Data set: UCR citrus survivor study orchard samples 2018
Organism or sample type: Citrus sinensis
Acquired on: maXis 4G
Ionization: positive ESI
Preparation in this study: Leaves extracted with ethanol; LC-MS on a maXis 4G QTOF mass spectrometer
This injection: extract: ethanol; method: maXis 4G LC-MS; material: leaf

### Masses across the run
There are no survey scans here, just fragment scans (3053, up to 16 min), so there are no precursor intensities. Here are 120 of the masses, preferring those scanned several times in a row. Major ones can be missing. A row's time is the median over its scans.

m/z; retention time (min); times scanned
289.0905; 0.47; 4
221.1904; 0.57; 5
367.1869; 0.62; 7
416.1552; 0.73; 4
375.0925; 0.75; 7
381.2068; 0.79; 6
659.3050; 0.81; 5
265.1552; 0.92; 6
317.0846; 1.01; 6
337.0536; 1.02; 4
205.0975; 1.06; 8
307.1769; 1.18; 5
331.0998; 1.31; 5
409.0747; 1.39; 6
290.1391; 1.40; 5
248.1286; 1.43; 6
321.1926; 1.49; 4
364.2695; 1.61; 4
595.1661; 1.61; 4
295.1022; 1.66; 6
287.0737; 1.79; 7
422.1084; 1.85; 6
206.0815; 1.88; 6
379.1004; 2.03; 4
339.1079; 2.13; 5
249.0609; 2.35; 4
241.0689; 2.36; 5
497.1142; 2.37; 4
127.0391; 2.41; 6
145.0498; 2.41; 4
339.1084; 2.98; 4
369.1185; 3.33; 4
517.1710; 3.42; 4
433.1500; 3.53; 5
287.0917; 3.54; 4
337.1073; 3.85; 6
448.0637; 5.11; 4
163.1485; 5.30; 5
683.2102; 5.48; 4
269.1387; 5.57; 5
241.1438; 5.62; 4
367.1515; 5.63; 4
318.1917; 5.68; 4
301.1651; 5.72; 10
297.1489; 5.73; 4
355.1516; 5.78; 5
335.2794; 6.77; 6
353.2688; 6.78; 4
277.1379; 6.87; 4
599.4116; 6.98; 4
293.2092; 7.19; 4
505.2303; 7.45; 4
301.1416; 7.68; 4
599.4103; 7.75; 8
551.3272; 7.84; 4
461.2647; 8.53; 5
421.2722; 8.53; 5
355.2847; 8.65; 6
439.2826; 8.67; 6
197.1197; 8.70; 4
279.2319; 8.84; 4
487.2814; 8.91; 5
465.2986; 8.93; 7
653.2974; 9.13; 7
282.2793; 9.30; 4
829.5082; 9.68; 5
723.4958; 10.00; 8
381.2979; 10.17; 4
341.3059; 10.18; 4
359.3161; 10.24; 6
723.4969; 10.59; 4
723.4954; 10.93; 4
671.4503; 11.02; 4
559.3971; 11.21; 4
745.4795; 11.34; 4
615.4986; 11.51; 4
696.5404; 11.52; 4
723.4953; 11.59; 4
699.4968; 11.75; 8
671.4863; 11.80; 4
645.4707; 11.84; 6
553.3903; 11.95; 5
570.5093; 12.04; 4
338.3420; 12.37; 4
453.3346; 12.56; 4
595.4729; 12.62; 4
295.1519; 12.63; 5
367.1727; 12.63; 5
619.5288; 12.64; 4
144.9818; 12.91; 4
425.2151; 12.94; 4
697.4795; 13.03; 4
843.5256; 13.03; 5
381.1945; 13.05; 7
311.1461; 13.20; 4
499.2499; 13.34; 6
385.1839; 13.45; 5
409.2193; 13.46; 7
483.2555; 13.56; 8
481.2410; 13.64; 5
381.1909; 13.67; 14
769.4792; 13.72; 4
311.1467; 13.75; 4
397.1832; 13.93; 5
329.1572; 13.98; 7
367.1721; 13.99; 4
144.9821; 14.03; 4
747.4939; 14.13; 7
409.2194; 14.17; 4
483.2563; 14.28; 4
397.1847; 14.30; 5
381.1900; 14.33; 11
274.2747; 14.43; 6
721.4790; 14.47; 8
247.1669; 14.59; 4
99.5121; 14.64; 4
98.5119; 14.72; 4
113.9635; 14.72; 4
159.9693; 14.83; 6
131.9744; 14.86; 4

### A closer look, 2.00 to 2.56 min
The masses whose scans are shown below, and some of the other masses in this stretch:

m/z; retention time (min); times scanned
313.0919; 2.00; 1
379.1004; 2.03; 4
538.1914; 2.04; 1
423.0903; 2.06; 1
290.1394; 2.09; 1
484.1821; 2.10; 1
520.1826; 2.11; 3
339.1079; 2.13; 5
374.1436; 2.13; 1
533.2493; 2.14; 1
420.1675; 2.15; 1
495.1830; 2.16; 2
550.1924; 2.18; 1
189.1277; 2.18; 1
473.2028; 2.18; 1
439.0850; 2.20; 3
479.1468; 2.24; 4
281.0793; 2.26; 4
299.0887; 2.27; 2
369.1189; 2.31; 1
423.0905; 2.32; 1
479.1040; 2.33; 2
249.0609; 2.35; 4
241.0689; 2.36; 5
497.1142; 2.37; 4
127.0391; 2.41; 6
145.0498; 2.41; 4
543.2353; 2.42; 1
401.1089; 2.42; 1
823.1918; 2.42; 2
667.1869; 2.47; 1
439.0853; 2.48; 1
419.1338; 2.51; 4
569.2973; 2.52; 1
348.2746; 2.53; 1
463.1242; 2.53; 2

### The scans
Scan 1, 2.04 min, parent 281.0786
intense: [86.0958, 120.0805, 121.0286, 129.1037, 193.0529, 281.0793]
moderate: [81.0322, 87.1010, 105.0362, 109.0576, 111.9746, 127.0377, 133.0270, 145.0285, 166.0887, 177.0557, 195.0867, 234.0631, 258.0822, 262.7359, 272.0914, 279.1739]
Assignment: Fragments with one fitting formula: 120.0805 C8H10N+, 86.0958 C5H12N+. No formula scored well. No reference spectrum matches.

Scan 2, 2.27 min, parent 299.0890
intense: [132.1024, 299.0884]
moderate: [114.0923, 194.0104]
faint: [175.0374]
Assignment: Ion formula probably C15H16NaO5+. A better scan would help confirm this. Some main peaks are unassigned, so the spectrum may be mixed.

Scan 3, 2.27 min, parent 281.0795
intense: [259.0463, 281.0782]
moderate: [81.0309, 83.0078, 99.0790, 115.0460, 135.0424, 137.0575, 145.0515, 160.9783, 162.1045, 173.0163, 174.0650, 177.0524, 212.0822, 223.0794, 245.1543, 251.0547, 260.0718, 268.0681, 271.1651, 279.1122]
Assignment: Ion formula probably C15H14NaO4+. A better scan would help confirm this.

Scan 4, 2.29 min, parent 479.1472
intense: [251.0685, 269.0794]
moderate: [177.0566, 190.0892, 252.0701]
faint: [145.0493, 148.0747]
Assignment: Ion formula probably C28H24NaO6+. A better scan would help confirm this. Estimated probability 0.87.
Peak assignments: 145.0493 C6H9O4+ | 251.0685 C14H12NaO3+ | 269.0794 C16H13O4+

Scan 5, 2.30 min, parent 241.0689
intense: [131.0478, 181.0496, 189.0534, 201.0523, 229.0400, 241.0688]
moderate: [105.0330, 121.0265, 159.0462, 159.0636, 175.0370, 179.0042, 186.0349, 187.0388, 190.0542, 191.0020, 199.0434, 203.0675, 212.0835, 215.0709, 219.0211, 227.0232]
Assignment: Ion formula probably C9H14NaO6+. A better scan would help confirm this.

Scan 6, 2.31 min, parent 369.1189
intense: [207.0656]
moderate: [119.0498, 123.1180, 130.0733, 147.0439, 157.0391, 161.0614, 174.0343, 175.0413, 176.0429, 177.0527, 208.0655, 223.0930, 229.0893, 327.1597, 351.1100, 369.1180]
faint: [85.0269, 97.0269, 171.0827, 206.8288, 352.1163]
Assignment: C17H21O9+; most likely C17H20O9 as [M+H]+. No structure assigned. Estimated probability 0.82.
Structure candidates for C17H22O10 [M+H-H2O]+, most likely first: Sinapoylhexoside, COc1cc(C=CC(=O)OC2OC(CO)C(O)C(O)C2O)cc(OC)c1O 0.10 | none of these 0.90
Peak assignments: 119.0498 C8H7O+ | 147.0439 C9H7O2+ | 207.0656 C11H11O4+ loss of C6H10O5 | 369.1180 C17H21O9+ precursor

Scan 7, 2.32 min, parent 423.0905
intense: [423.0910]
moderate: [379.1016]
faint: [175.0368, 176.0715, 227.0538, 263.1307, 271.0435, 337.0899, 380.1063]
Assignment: Composition C17H20NaO11+; not identified further. A better scan would help confirm this.

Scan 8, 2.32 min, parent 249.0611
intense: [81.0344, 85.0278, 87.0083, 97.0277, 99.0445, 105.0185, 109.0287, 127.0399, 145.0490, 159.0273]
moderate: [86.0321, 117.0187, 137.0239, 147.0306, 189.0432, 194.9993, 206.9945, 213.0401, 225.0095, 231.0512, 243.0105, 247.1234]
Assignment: Composition C9H13O8+; not identified further. Estimated probability 0.92.
Peak assignments: 81.0344 C5H5O+ loss of C4H8O7 | 85.0278 C4H5O2+ loss of C5H8O6 | 87.0083 C3H3O3+ loss of C6H10O5 | 97.0277 C5H5O2+ loss of C4H8O6 | 99.0445 C5H7O2+ loss of C4H6O6 | 105.0185 C3H5O4+ loss of C6H8O4 | 109.0287 C6H5O2+ loss of C3H8O6 | 117.0187 C4H5O4+ loss of C5H8O4 | 137.0239 C7H5O3+ | 145.0490 C6H9O4+ loss of C3H4O4 | 213.0401 C9H9O6+ loss of 2 H2O

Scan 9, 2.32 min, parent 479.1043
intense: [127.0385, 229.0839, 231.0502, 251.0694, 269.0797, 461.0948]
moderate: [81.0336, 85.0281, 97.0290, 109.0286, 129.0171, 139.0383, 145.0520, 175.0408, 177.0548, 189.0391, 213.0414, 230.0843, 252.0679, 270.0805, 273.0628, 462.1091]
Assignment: Fragments with one fitting formula: 109.0286 C6H5O2+, 97.0290 C5H5O2+, 85.0281 C4H5O2+, 81.0336 C5H5O+. No formula scored well. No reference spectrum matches.

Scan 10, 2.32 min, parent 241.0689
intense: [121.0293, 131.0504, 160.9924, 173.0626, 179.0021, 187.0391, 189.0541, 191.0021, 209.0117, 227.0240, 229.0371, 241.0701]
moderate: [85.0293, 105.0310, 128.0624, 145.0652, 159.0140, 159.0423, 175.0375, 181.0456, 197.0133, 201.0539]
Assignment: Likely calcium adduct ion: CaC9H17N2OS+. Estimated probability 0.53.

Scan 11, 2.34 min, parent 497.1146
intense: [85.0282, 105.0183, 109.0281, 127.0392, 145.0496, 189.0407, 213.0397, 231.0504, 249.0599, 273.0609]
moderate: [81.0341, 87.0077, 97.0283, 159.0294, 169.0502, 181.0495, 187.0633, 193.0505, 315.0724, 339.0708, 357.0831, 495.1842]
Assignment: Ion formula probably C18H25O16+. Estimated probability 0.77.
Peak assignments: 81.0341 C5H5O+ | 85.0282 C4H5O2+ | 87.0077 C3H3O3+ | 97.0283 C5H5O2+ | 105.0183 C3H5O4+ | 109.0281 C6H5O2+ | 127.0392 C6H7O3+ | 145.0496 C6H9O4+ | 159.0294 C6H7O5+ | 169.0502 C8H9O4+ | 181.0495 C9H9O4+ | 213.0397 C9H9O6+ | 231.0504 C9H11O7+ | 249.0599 C9H13O8+ | 273.0609 C11H13O8+ | 339.0708 C15H15O9+

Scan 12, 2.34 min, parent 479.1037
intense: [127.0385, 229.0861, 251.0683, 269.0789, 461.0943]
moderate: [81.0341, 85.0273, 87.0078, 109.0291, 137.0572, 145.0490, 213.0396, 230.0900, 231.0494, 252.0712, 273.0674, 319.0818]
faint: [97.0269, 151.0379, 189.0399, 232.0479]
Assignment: The ion is best explained as C18H14F3N8O5+.
Peak assignments: 87.0078 C3H3O3+ | 127.0385 C6H7O3+ | 145.0490 C6H9O4+ | 189.0399 C8H5N4O2+ | 461.0943 C18H12F3N8O4+ loss of H2O

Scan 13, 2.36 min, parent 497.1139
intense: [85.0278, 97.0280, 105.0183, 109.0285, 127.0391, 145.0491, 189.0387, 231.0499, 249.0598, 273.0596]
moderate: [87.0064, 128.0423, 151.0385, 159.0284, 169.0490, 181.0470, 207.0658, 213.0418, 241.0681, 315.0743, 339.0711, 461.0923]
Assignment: Ion formula probably C18H25O16+. Estimated probability 0.77.
Peak assignments: 85.0278 C4H5O2+ | 97.0280 C5H5O2+ | 105.0183 C3H5O4+ | 109.0285 C6H5O2+ | 127.0391 C6H7O3+ | 145.0491 C6H9O4+ | 151.0385 C8H7O3+ | 159.0284 C6H7O5+ | 169.0490 C8H9O4+ | 189.0387 C7H9O6+ | 207.0658 C11H11O4+ | 231.0499 C9H11O7+ | 249.0598 C9H13O8+ | 273.0596 C11H13O8+ | 339.0711 C15H15O9+ | 461.0923 C18H21O14+ loss of 2 H2O

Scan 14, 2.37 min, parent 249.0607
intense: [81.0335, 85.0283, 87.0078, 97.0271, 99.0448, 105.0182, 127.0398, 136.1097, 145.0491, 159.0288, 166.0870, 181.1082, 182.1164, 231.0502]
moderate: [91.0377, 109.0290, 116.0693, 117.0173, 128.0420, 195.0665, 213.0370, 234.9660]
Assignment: Composition C9H13O8+; not identified further. Estimated probability 0.98.
Peak assignments: 81.0335 C5H5O+ loss of C4H8O7 | 85.0283 C4H5O2+ loss of C5H8O6 | 87.0078 C3H3O3+ loss of C6H10O5 | 99.0448 C5H7O2+ loss of C4H6O6 | 105.0182 C3H5O4+ loss of C6H8O4 | 109.0290 C6H5O2+ loss of C3H8O6 | 117.0173 C4H5O4+ loss of C5H8O4 | 127.0398 C6H7O3+ loss of C3H6O5 | 145.0491 C6H9O4+ loss of C3H4O4 | 159.0288 C6H7O5+ loss of C3H6O3 | 231.0502 C9H11O7+ loss of H2O

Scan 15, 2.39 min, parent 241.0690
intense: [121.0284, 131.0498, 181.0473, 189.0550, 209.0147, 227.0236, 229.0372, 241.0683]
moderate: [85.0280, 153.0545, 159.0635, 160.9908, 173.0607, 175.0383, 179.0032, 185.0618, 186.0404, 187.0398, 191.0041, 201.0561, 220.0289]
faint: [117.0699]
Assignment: Likely calcium adduct ion: CaC9H17N2OS+. Estimated probability 0.53.

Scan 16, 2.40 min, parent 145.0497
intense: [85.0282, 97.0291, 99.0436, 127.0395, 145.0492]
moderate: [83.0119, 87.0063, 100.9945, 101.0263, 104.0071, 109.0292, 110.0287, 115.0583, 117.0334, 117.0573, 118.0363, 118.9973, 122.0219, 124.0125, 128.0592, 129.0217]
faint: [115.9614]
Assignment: Composition C6H9O4+; not identified further. A better scan would help confirm this. Estimated probability 0.97.
Peak assignments: 83.0119 C4H3O2+ loss of C2H6O2 | 85.0282 C4H5O2+ loss of C2H4O2 | 97.0291 C5H5O2+ loss of CH4O2 | 99.0436 C5H7O2+ loss of CH2O2 | 109.0292 C6H5O2+ loss of 2 H2O | 127.0395 C6H7O3+ loss of H2O | 145.0492 C6H9O4+ precursor

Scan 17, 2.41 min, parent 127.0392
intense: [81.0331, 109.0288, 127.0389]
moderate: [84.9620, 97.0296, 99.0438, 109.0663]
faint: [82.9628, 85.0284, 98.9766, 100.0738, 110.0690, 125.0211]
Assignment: Composition C6H7O3+; not identified further. A better scan would help confirm this. Estimated probability 0.97.
Peak assignments: 81.0331 C5H5O+ loss of CH2O2 | 85.0284 C4H5O2+ loss of C2H2O | 99.0438 C5H7O2+ loss of CO | 109.0288 C6H5O2+ loss of H2O | 127.0389 C6H7O3+ precursor

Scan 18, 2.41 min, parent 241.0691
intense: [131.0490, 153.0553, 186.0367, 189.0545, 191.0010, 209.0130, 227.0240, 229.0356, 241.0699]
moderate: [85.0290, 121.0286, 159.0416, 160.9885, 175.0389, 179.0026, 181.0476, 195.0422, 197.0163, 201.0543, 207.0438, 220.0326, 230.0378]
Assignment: Likely calcium adduct ion: CaC9H17N2OS+. Estimated probability 0.53.

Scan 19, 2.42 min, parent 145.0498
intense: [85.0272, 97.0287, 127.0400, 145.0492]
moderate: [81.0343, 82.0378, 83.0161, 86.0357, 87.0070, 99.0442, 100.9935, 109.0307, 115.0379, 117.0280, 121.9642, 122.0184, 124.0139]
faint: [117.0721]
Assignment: Composition C6H9O4+; not identified further. A better scan would help confirm this. Estimated probability 0.96.
Peak assignments: 81.0343 C5H5O+ loss of CH2O2 + H2O | 87.0070 C3H3O3+ loss of C3H6O | 97.0287 C5H5O2+ loss of CH4O2 | 99.0442 C5H7O2+ loss of CH2O2 | 115.0379 C5H7O3+ loss of CH2O | 145.0492 C6H9O4+ precursor

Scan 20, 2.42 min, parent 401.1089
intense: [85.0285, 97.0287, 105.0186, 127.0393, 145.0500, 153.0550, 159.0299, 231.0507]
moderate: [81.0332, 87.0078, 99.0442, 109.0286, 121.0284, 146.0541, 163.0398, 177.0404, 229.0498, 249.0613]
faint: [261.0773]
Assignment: C17H21O11+; most likely C17H20O11 as [M+H]+. No structure assigned. Estimated probability 1.00.
Structure candidates for C17H20O11 [M+H]+, most likely first: COC(=O)c1ccccc1OC1OC(COC(=O)CC(=O)O)C(O)C(O)C1O (in silico) 0.18 | none of these 0.82
Peak assignments: 81.0332 C5H5O+ | 85.0285 C4H5O2+ | 87.0078 C3H3O3+ | 97.0287 C5H5O2+ | 99.0442 C5H7O2+ | 105.0186 C3H5O4+ | 109.0286 C6H5O2+ | 121.0284 C7H5O2+ | 127.0393 C6H7O3+ | 145.0500 C6H9O4+ | 153.0550 C8H9O3+ | 163.0398 C9H7O3+ | 231.0507 C9H11O7+ loss of C8H10O4 | 249.0613 C9H13O8+ loss of C8H8O3

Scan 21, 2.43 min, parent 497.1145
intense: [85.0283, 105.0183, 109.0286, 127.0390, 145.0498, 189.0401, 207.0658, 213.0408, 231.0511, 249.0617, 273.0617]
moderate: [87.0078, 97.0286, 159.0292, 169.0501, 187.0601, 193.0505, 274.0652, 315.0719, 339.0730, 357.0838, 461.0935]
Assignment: Ion formula probably C18H25O16+. Estimated probability 0.77.
Peak assignments: 85.0283 C4H5O2+ | 87.0078 C3H3O3+ | 97.0286 C5H5O2+ | 105.0183 C3H5O4+ | 109.0286 C6H5O2+ | 127.0390 C6H7O3+ | 145.0498 C6H9O4+ | 159.0292 C6H7O5+ | 169.0501 C8H9O4+ | 187.0601 C8H11O5+ | 189.0401 C7H9O6+ | 207.0658 C11H11O4+ | 315.0719 C13H15O9+ loss of C5H10O7 | 461.0935 C18H21O14+ loss of 2 H2O

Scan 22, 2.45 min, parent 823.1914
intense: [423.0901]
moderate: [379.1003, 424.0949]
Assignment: Elutes with scan 20, and the two masses fit one molecule, C17H20O11, as [M+H]+ there and [2M+Na]+ here. So this ion is probably C34H40NaO22+.

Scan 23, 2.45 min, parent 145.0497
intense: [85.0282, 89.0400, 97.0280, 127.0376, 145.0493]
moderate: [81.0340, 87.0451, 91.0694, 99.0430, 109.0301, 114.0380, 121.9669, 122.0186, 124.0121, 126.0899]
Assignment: Composition C6H9O4+; not identified further. A better scan would help confirm this. Estimated probability 0.97.
Peak assignments: 81.0340 C5H5O+ loss of CH2O2 + H2O | 85.0282 C4H5O2+ loss of C2H4O2 | 97.0280 C5H5O2+ loss of CH4O2 | 99.0430 C5H7O2+ loss of CH2O2 | 145.0493 C6H9O4+ precursor

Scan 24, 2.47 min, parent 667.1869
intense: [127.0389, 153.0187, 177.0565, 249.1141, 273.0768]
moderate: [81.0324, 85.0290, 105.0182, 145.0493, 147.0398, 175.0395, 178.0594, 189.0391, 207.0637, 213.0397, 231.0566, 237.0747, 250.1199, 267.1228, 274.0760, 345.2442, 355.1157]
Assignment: C30H35O17+; most likely C30H34O17 as [M+H]+. No structure assigned.

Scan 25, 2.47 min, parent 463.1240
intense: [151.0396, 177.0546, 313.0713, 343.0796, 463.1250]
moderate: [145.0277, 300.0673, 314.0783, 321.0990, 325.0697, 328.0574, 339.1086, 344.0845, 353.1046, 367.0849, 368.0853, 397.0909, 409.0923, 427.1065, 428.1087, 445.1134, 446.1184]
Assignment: Composition C22H23O11+; not identified further. Estimated probability 1.00.
Peak assignments: 145.0277 C9H5O2+ | 151.0396 C8H7O3+ | 177.0546 C10H9O3+ | 313.0713 C17H13O6+ loss of C5H10O5 | 314.0783 C17H14O6+• | 325.0697 C18H13O6+ loss of C4H10O5 | 328.0574 C17H12O7+• | 339.1086 C16H19O8+ loss of C6H4O3 | 343.0796 C18H15O7+ loss of C4H8O4 | 397.0909 C21H17O8+ | 409.0923 C22H17O8+ loss of 3 H2O | 445.1134 C22H21O10+ loss of H2O | 463.1250 C22H23O11+ precursor

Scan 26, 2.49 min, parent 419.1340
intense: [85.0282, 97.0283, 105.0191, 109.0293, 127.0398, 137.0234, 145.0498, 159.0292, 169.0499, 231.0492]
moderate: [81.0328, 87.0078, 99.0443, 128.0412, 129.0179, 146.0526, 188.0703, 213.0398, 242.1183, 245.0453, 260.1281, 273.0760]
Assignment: Ion formula probably C21H23O9+. Estimated probability 0.65.
Peak assignments: 81.0328 C5H5O+ | 85.0282 C4H5O2+ | 87.0078 C3H3O3+ | 97.0283 C5H5O2+ | 99.0443 C5H7O2+ | 105.0191 C3H5O4+ | 127.0398 C6H7O3+ | 129.0179 C5H5O4+ | 137.0234 C7H5O3+ | 145.0498 C6H9O4+ | 159.0292 C6H7O5+ | 169.0499 C8H9O4+ | 213.0398 C9H9O6+ | 231.0492 C9H11O7+ loss of C12H12O2 | 245.0453 C13H9O5+ loss of C8H14O4 | 273.0760 C15H13O5+ loss of C6H10O4

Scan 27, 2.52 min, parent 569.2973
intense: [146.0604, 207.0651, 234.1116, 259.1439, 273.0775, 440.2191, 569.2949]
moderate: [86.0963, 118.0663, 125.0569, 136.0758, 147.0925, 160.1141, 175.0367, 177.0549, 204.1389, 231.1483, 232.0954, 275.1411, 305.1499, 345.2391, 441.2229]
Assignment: Fragments with one fitting formula: 136.0758 C8H10NO+, 86.0963 C5H12N+. No formula scored well. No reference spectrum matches.

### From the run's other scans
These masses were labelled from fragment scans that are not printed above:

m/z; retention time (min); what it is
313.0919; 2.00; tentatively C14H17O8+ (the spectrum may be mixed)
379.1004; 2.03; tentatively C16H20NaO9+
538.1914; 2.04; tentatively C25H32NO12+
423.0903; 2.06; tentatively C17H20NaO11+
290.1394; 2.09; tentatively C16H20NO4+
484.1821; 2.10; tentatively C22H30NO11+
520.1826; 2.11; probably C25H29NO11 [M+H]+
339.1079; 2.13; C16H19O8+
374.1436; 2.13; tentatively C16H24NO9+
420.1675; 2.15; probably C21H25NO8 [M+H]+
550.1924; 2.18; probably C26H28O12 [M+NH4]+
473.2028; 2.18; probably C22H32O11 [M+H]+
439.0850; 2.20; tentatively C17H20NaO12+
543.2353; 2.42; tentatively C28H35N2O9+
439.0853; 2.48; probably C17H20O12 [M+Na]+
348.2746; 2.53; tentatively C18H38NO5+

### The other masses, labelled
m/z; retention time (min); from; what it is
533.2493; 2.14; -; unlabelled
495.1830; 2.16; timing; probably [M+Na]+ of the molecule that gives 473.2028 (C22H32O11)
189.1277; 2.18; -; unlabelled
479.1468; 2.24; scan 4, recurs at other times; tentatively C28H24NaO6+ (perhaps background, or a peak's tail)
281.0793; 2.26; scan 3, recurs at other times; tentatively C15H14NaO4+ (perhaps background, or a peak's tail)
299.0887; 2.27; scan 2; tentatively C15H16NaO5+ (the spectrum may be mixed)
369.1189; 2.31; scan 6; probably C17H20O9 [M+H]+
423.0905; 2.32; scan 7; probably C17H20NaO11+
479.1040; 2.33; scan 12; C18H14F3N8O5+
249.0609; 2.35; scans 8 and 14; C9H13O8+
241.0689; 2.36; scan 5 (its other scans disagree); tentatively C9H14NaO6+
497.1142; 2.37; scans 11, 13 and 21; tentatively C18H25O16+
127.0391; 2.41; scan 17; probably C6H7O3+
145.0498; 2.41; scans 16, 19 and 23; probably C6H9O4+
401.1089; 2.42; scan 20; probably C17H20O11 [M+H]+
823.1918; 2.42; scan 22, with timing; probably [2M+Na]+ of the molecule that gives 401.1089 (C17H20O11)
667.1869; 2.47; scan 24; probably C30H34O17 [M+H]+
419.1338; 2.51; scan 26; tentatively C21H23O9+
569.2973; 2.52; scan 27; unlabelled
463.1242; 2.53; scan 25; C22H23O11+

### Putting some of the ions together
- At 2.18 min, 2 masses probably come from one molecule, C22H32O11: 473.2028 [M+H]+ and 495.1830 [M+Na]+.
- At 2.42 min, 2 masses probably come from one molecule, C17H20O11: 401.1089 [M+H]+ and 823.1918 [2M+Na]+.